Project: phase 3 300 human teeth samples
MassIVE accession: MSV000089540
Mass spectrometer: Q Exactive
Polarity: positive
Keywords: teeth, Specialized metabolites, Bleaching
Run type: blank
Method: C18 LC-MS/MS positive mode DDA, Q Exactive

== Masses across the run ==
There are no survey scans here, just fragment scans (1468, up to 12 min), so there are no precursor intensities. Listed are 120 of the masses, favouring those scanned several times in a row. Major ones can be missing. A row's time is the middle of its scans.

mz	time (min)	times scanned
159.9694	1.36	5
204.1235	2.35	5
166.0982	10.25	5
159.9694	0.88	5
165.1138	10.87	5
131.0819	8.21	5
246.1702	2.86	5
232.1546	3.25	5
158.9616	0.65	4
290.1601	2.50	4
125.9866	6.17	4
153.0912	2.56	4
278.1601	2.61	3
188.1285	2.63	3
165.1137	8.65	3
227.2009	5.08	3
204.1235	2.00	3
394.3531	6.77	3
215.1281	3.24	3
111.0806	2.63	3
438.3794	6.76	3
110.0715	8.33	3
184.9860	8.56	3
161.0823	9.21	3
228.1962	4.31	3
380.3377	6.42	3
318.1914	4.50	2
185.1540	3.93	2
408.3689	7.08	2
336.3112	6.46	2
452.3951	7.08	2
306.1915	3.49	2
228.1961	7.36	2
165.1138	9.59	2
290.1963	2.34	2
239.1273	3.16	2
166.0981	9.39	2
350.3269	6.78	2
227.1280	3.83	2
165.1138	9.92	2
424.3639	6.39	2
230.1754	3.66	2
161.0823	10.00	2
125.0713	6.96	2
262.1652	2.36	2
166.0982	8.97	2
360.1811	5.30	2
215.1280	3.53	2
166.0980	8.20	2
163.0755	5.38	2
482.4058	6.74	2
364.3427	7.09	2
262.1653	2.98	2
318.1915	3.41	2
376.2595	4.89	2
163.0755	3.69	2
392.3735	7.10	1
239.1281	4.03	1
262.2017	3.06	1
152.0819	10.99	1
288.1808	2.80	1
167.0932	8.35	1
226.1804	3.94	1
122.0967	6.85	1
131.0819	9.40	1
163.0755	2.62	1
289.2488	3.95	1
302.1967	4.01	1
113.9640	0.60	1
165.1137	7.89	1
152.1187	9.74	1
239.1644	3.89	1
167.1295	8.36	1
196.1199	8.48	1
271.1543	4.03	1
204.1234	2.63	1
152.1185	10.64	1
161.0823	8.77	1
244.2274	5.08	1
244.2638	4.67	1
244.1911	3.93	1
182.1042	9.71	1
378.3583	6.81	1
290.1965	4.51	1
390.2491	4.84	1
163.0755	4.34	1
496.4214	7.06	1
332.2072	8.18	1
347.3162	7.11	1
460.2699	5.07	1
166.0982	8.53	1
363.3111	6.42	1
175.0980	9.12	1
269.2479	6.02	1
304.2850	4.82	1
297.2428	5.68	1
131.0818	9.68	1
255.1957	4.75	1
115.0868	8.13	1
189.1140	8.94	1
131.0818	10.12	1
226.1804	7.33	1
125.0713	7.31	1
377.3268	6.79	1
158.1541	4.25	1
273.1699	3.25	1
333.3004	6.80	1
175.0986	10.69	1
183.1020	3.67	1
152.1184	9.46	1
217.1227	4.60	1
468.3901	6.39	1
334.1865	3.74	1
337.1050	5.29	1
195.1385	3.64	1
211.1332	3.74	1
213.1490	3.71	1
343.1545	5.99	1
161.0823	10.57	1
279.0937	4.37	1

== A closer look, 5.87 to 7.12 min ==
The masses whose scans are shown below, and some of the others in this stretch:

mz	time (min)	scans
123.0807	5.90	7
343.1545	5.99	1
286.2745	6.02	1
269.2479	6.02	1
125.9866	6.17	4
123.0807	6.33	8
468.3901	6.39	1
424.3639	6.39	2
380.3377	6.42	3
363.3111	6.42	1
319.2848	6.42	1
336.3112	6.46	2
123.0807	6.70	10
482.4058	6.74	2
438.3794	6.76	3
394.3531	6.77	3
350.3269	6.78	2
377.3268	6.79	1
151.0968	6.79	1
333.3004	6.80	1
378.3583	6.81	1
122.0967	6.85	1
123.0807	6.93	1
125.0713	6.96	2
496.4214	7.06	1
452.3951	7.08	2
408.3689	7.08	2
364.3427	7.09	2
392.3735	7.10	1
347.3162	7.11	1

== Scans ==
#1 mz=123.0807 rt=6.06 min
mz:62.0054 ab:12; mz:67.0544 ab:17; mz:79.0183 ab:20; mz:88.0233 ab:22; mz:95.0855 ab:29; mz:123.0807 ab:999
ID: Likely formula C8H10O ([M+H]+, ion C8H11O+).
Peak assignments:
- m/z 67.0544 C5H7+ loss of C3H4O
- m/z 79.0183 C5H3O+ loss of C3H8
- m/z 95.0855 C7H11+ loss of CO
- m/z 123.0807 C8H11O+ (precursor)
Ranked candidates for C8H10O [M+H]+:
- 2-Phenylethanol, OCCc1ccccc1 0.22
- 2-methylidenehepta-3,6-dienal, C=CCC=CC(=C)C=O 0.06
- 2-[(E)-but-1-enyl]cycloprop-2-ene-1-carbaldehyde, CCC=CC1=CC1C=O 0.03
- none of these 0.69

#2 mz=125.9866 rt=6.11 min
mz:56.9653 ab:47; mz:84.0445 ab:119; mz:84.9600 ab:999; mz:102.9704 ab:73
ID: Reads as calcium adduct ion (CaC3H4NO2+).

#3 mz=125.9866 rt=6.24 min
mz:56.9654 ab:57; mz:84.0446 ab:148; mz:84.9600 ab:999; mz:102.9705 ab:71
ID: Reads as calcium adduct ion (CaC3H4NO2+).

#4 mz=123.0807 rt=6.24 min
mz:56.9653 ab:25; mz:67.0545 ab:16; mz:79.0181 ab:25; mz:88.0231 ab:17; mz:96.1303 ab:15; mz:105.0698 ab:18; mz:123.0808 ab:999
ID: [M+H]+ of C8H10O; best candidate, uncertain: 2-Phenylethanol, OCCc1ccccc1.
Peak assignments:
- m/z 67.0545 C5H7+ loss of C3H4O
- m/z 79.0181 C5H3O+ loss of C3H8
- m/z 105.0698 C8H9+ loss of H2O
- m/z 123.0808 C8H11O+ (precursor)
Ranked candidates for C8H10O [M+H]+:
- 2-Phenylethanol, OCCc1ccccc1 0.52
- 4-Methylbenzyl alcohol, Cc1ccc(CO)cc1 0.04
- 2-prop-2-enylcyclopent-2-en-1-one, C=CCC1=CCCC1=O 0.04
- 3-methylbenzyl alcohol, Cc1cccc(CO)c1 0.04
- none of these 0.36

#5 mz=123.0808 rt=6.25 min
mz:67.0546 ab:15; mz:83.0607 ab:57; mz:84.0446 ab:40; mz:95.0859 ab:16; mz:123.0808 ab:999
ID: Ion formula probably C8H11O+.

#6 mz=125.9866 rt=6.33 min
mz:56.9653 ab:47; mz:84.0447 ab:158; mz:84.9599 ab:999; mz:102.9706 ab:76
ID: Reads as calcium adduct ion (CaC3H4NO2+).

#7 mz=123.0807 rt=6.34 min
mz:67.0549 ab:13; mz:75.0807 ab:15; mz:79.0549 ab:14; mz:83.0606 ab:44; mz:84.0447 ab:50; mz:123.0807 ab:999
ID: Ion formula probably C8H11O+.

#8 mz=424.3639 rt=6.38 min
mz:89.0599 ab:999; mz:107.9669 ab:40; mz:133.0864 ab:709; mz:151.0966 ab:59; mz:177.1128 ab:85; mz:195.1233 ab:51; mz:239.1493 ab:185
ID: Likely Laureth-5, CCCCCCCCCCCCOCCOCCOCCOCCOCCO or a close isomer (C22H46O6, [M+NH4]+). Likely class: Organooxygen compounds.
Peak assignments:
- m/z 151.0966 C6H15O4+
- m/z 195.1233 C8H19O5+
- m/z 239.1493 C10H23O6+
Ranked candidates for C22H46O6 [M+NH4]+:
- Laureth-5, CCCCCCCCCCCCOCCOCCOCCOCCOCCO 0.49
- CCCCCCCCCCC(C)OCCOCCOCCOCCOCCO 0.17
- CCCCCCCCCC(CC)OCCOCCOCCOCCOCCO 0.09
- CCCCCCCC(CCCC)OCCOCCOCCOCCOCCO 0.04
- none of these 0.21

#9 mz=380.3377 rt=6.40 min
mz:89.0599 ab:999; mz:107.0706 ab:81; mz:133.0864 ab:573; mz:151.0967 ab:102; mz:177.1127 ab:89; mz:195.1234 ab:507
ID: [M+NH4]+ of C20H42O5; a weak lead is 3,6,9,12-Tetraoxatetracosan-1-ol, CCCCCCCCCCCCOCCOCCOCCOCCO or something close to it. Likely class: Organooxygen compounds.
Peak assignments:
- m/z 107.0706 C4H11O3+
- m/z 151.0967 C6H15O4+
- m/z 195.1234 C8H19O5+

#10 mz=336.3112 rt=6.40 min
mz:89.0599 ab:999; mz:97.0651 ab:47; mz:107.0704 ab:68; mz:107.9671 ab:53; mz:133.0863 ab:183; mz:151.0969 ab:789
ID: Likely Triethylene Glycol Monododecyl Ether, CCCCCCCCCCCCOCCOCCOCCO or a close isomer (C18H38O4, [M+NH4]+). Likely class: Organooxygen compounds.
Peak assignments:
- m/z 97.0651 C6H9O+
- m/z 107.0704 C4H11O3+
- m/z 151.0969 C6H15O4+

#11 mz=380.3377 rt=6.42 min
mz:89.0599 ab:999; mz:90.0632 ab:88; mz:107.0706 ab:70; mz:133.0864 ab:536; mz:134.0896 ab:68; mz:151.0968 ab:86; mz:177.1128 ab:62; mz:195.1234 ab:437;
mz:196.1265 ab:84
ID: [M+NH4]+ of C20H42O5; a weak lead is 3,6,9,12-Tetraoxatetracosan-1-ol, CCCCCCCCCCCCOCCOCCOCCOCCO or something close to it. Likely class: Organooxygen compounds.
Peak assignments:
- m/z 107.0706 C4H11O3+
- m/z 151.0968 C6H15O4+
- m/z 195.1234 C8H19O5+

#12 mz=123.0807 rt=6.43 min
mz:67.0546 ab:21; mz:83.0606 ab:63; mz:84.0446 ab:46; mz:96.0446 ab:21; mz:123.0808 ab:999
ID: Ion formula probably C8H11O+. Possibly formed in the source.

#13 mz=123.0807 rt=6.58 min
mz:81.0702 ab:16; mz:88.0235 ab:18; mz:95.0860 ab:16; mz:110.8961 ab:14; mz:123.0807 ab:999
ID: The ion is C8H11O+.
Peak assignments:
- m/z 81.0702 C6H9+ loss of C2H2O
- m/z 95.0860 C7H11+ loss of CO
- m/z 123.0807 C8H11O+ (precursor)
Ranked candidates for C8H10O [M+H]+:
- 4,4-dimethyl-5-methylidenecyclopent-2-en-1-one, C=C1C(=O)C=CC1(C)C 0.07
- 2,5-dimethyl-4-methylidenecyclopent-2-en-1-one, C=C1C=C(C)C(=O)C1C 0.04
- 3-ethyl-4-methylcyclopenta-2,4-dien-1-one, CCC1=CC(=O)C=C1C 0.03
- none of these 0.86

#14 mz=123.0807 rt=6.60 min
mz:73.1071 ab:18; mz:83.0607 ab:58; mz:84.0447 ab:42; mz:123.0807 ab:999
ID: Likely formula C8H10O ([M+H]+, ion C8H11O+).

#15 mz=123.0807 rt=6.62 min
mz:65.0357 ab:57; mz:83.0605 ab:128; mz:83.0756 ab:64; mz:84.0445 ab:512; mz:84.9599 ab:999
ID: The ion is C8H11O+. This scan alone may not settle the call. Much of the strong signal is not assigned to this ion.

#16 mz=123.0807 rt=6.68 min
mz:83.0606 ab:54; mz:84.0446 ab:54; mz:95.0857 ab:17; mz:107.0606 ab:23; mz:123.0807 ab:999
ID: Ion formula probably C8H11O+.

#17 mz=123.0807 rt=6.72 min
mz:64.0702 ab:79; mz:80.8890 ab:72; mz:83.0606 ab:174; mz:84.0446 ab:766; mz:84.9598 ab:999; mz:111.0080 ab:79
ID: The ion is C8H11O+. This scan alone may not settle the call. Much of the strong signal is not assigned to this ion.

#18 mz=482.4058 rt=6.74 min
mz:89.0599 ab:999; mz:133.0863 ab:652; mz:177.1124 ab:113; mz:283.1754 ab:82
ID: Likely formula C25H52O7 ([M+NH4]+, ion C25H56NO7+). Likely class: Organooxygen compounds.
Peak assignments:
- m/z 283.1754 C12H27O7+
Ranked candidates for C25H52O7 [M+NH4]+:
- CCCCCCCCCCCCCOCCOCCOCCOCCOCCOCCO 0.27
- CCCCCCCCCCCC(C)OCCOCCOCCOCCOCCOCCO (in silico) 0.08
- none of these 0.65

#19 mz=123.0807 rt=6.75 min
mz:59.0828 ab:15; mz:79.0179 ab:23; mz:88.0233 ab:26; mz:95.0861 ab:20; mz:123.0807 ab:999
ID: The ion is C8H11O+. Possibly formed in the source.
Peak assignments:
- m/z 79.0179 C5H3O+ loss of C3H8
- m/z 95.0861 C7H11+ loss of CO
- m/z 123.0807 C8H11O+ (precursor)

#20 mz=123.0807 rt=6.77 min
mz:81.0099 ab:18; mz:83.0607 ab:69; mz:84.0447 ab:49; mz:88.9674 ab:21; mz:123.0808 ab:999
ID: Ion formula probably C8H11O+. Possibly formed in the source.

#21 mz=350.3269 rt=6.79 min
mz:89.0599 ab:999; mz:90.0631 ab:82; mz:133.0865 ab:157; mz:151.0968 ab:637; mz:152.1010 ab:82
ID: [M+NH4]+ of C19H40O4; a weak lead is 2-[2-(2-tridecoxyethoxy)ethoxy]ethanol, CCCCCCCCCCCCCOCCOCCOCCO or something close to it. Likely class: Organooxygen compounds.
Peak assignments:
- m/z 151.0968 C6H15O4+

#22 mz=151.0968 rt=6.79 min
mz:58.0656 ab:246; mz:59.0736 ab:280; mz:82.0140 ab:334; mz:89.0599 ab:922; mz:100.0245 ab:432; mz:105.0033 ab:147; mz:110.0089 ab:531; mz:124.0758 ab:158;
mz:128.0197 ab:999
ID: The ion is C6H15O4+. Much of the strong signal is not assigned to this ion.

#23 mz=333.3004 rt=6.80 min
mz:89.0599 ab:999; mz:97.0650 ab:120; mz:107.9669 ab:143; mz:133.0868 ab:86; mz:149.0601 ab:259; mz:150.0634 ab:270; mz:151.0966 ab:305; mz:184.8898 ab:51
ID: Comes out with scan 21, and together they fit one molecule, C19H40O4, as [M+NH4]+ there and [M+H]+ here. [M+H]+ of C19H40O4; a weak lead is 2-[2-(2-tridecoxyethoxy)ethoxy]ethanol, CCCCCCCCCCCCCOCCOCCOCCO or something close to it. Likely class: Organooxygen compounds.
Peak assignments:
- m/z 97.0650 C6H9O+
- m/z 151.0966 C6H15O4+

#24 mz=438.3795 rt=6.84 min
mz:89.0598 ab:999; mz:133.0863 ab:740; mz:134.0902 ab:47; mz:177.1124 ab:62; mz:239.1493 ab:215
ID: Likely formula C23H48O6 ([M+NH4]+, ion C23H52NO6+). Likely class: Organooxygen compounds.
Peak assignments:
- m/z 239.1493 C10H23O6+
Ranked candidates for C23H48O6 [M+NH4]+:
- 2-[2-[2-[2-(2-tridecoxyethoxy)ethoxy]ethoxy]ethoxy]ethanol, CCCCCCCCCCCCCOCCOCCOCCOCCOCCO 0.20
- CCCCCCCCCCCC(C)OCCOCCOCCOCCOCCO (in silico) 0.11
- none of these 0.69

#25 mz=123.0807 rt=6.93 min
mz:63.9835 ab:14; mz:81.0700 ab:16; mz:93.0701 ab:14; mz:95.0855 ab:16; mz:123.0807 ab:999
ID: Likely formula C8H10O ([M+H]+, ion C8H11O+).
Peak assignments:
- m/z 81.0700 C6H9+ loss of C2H2O
- m/z 93.0701 C7H9+ loss of CH2O
- m/z 95.0855 C7H11+ loss of CO
- m/z 123.0807 C8H11O+ (precursor)
Ranked candidates for C8H10O [M+H]+:
- bicyclo[4.1.0]hept-2-ene-7-carbaldehyde, O=CC1C2C=CCCC12 0.07
- 2-methylcyclohexa-2,5-diene-1-carbaldehyde, CC1=CCC=CC1C=O 0.04
- 5-methylbicyclo[2.2.1]hept-5-en-2-one, CC1=CC2CC1CC2=O 0.03
- none of these 0.86

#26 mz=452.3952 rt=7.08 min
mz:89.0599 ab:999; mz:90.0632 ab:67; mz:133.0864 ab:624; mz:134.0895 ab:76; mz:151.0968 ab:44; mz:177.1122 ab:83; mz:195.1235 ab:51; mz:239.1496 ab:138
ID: Likely CCCCCCCCCCCCCCOCCOCCOCCOCCOCCO or a close isomer (C24H50O6, [M+NH4]+). Likely class: Organooxygen compounds.
Peak assignments:
- m/z 151.0968 C6H15O4+
- m/z 195.1235 C8H19O5+
- m/z 239.1496 C10H23O6+

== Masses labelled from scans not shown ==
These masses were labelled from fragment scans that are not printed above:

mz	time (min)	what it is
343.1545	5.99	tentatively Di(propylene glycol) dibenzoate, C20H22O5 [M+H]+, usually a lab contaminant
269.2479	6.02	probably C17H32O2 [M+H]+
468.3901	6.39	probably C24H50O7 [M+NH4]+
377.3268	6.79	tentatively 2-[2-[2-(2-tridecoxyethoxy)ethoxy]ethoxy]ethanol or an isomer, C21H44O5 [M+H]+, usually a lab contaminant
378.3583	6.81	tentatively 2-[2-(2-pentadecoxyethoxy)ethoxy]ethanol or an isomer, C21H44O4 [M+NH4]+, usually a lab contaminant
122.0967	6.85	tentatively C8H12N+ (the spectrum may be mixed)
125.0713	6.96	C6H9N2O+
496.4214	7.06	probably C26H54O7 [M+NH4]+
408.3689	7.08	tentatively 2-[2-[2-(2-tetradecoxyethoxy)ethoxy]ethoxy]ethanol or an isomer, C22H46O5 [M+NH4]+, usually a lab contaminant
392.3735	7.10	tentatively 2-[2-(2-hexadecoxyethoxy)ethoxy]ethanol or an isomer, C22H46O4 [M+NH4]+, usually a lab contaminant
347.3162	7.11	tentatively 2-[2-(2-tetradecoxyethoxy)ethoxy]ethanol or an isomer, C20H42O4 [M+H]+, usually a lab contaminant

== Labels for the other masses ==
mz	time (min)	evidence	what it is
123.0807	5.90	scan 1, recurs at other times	probably C8H10O [M+H]+ (perhaps background, or a peak's tail)
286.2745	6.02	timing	probably [M+NH4]+ of the molecule that gives 269.2479 (C17H32O2)
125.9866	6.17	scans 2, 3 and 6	probably a calcium adduct ion
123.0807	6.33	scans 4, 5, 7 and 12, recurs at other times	tentatively 2-Phenylethanol, C8H10O [M+H]+ (perhaps background, or a peak's tail)
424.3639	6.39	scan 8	likely Laureth-5 or an isomer, C22H46O6 [M+NH4]+, usually a lab contaminant
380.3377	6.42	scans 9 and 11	tentatively 3,6,9,12-Tetraoxatetracosan-1-ol or an isomer, C20H42O5 [M+NH4]+, usually a lab contaminant
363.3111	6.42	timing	probably [M+H]+ of the molecule that gives 380.3377 (tentatively 3,6,9,12-Tetraoxatetracosan-1-ol or an isomer), usually a lab contaminant
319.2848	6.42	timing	probably [M+H]+ of the molecule that gives 336.3112 (likely Triethylene Glycol Monododecyl Ether or an isomer), usually a lab contaminant
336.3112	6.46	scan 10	likely Triethylene Glycol Monododecyl Ether or an isomer, C18H38O4 [M+NH4]+, usually a lab contaminant
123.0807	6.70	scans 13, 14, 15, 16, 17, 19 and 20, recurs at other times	probably C8H10O [M+H]+ (perhaps background, or a peak's tail)
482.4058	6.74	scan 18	probably C25H52O7 [M+NH4]+
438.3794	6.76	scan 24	probably C23H48O6 [M+NH4]+
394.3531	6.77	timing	probably [M+NH4]+ of the molecule that gives 377.3268 (C21H44O5), usually a lab contaminant
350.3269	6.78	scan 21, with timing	probably [M+NH4]+ of the molecule that gives 333.3004 (tentatively 2-[2-(2-tridecoxyethoxy)ethoxy]ethanol or an isomer), usually a lab contaminant
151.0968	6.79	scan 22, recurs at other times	probably C6H15O4+ (the spectrum may be mixed) (perhaps background, or a peak's tail)
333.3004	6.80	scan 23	tentatively 2-[2-(2-tridecoxyethoxy)ethoxy]ethanol or an isomer, C19H40O4 [M+H]+, usually a lab contaminant
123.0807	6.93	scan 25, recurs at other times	probably C8H10O [M+H]+ (perhaps background, or a peak's tail)
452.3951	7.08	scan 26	likely CCCCCCCCCCCCCCOCCOCCOCCOCCOCCO or an isomer, C24H50O6 [M+NH4]+, usually a lab contaminant
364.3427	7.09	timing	probably [M+NH4]+ of the molecule that gives 347.3162 (tentatively 2-[2-(2-tetradecoxyethoxy)ethoxy]ethanol or an isomer), usually a lab contaminant

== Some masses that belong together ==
- At 6.02 min, 2 masses probably come from one molecule, C17H32O2: 269.2479 [M+H]+ and 286.2745 [M+NH4]+.
- At 6.42 min, 2 masses probably come from one molecule, tentatively 3,6,9,12-Tetraoxatetracosan-1-ol or an isomer (C20H42O5), usually a lab contaminant: 380.3377 [M+NH4]+ and 363.3111 [M+H]+.
- At 6.46 min, 2 masses probably come from one molecule, likely Triethylene Glycol Monododecyl Ether or an isomer (C18H38O4), usually a lab contaminant: 336.3112 [M+NH4]+ and 319.2848 [M+H]+.
- At 6.79 min, 2 masses probably come from one molecule, tentatively 2-[2-[2-(2-tridecoxyethoxy)ethoxy]ethoxy]ethanol or an isomer (C21H44O5), usually a lab contaminant: 377.3268 [M+H]+ and 394.3531 [M+NH4]+.
- At 6.80 min, 2 masses probably come from one molecule, tentatively 2-[2-(2-tridecoxyethoxy)ethoxy]ethanol or an isomer (C19H40O4), usually a lab contaminant: 333.3004 [M+H]+ and 350.3269 [M+NH4]+.
- At 7.11 min, 2 masses probably come from one molecule, tentatively 2-[2-(2-tetradecoxyethoxy)ethoxy]ethanol or an isomer (C20H42O4), usually a lab contaminant: 347.3162 [M+H]+ and 364.3427 [M+NH4]+.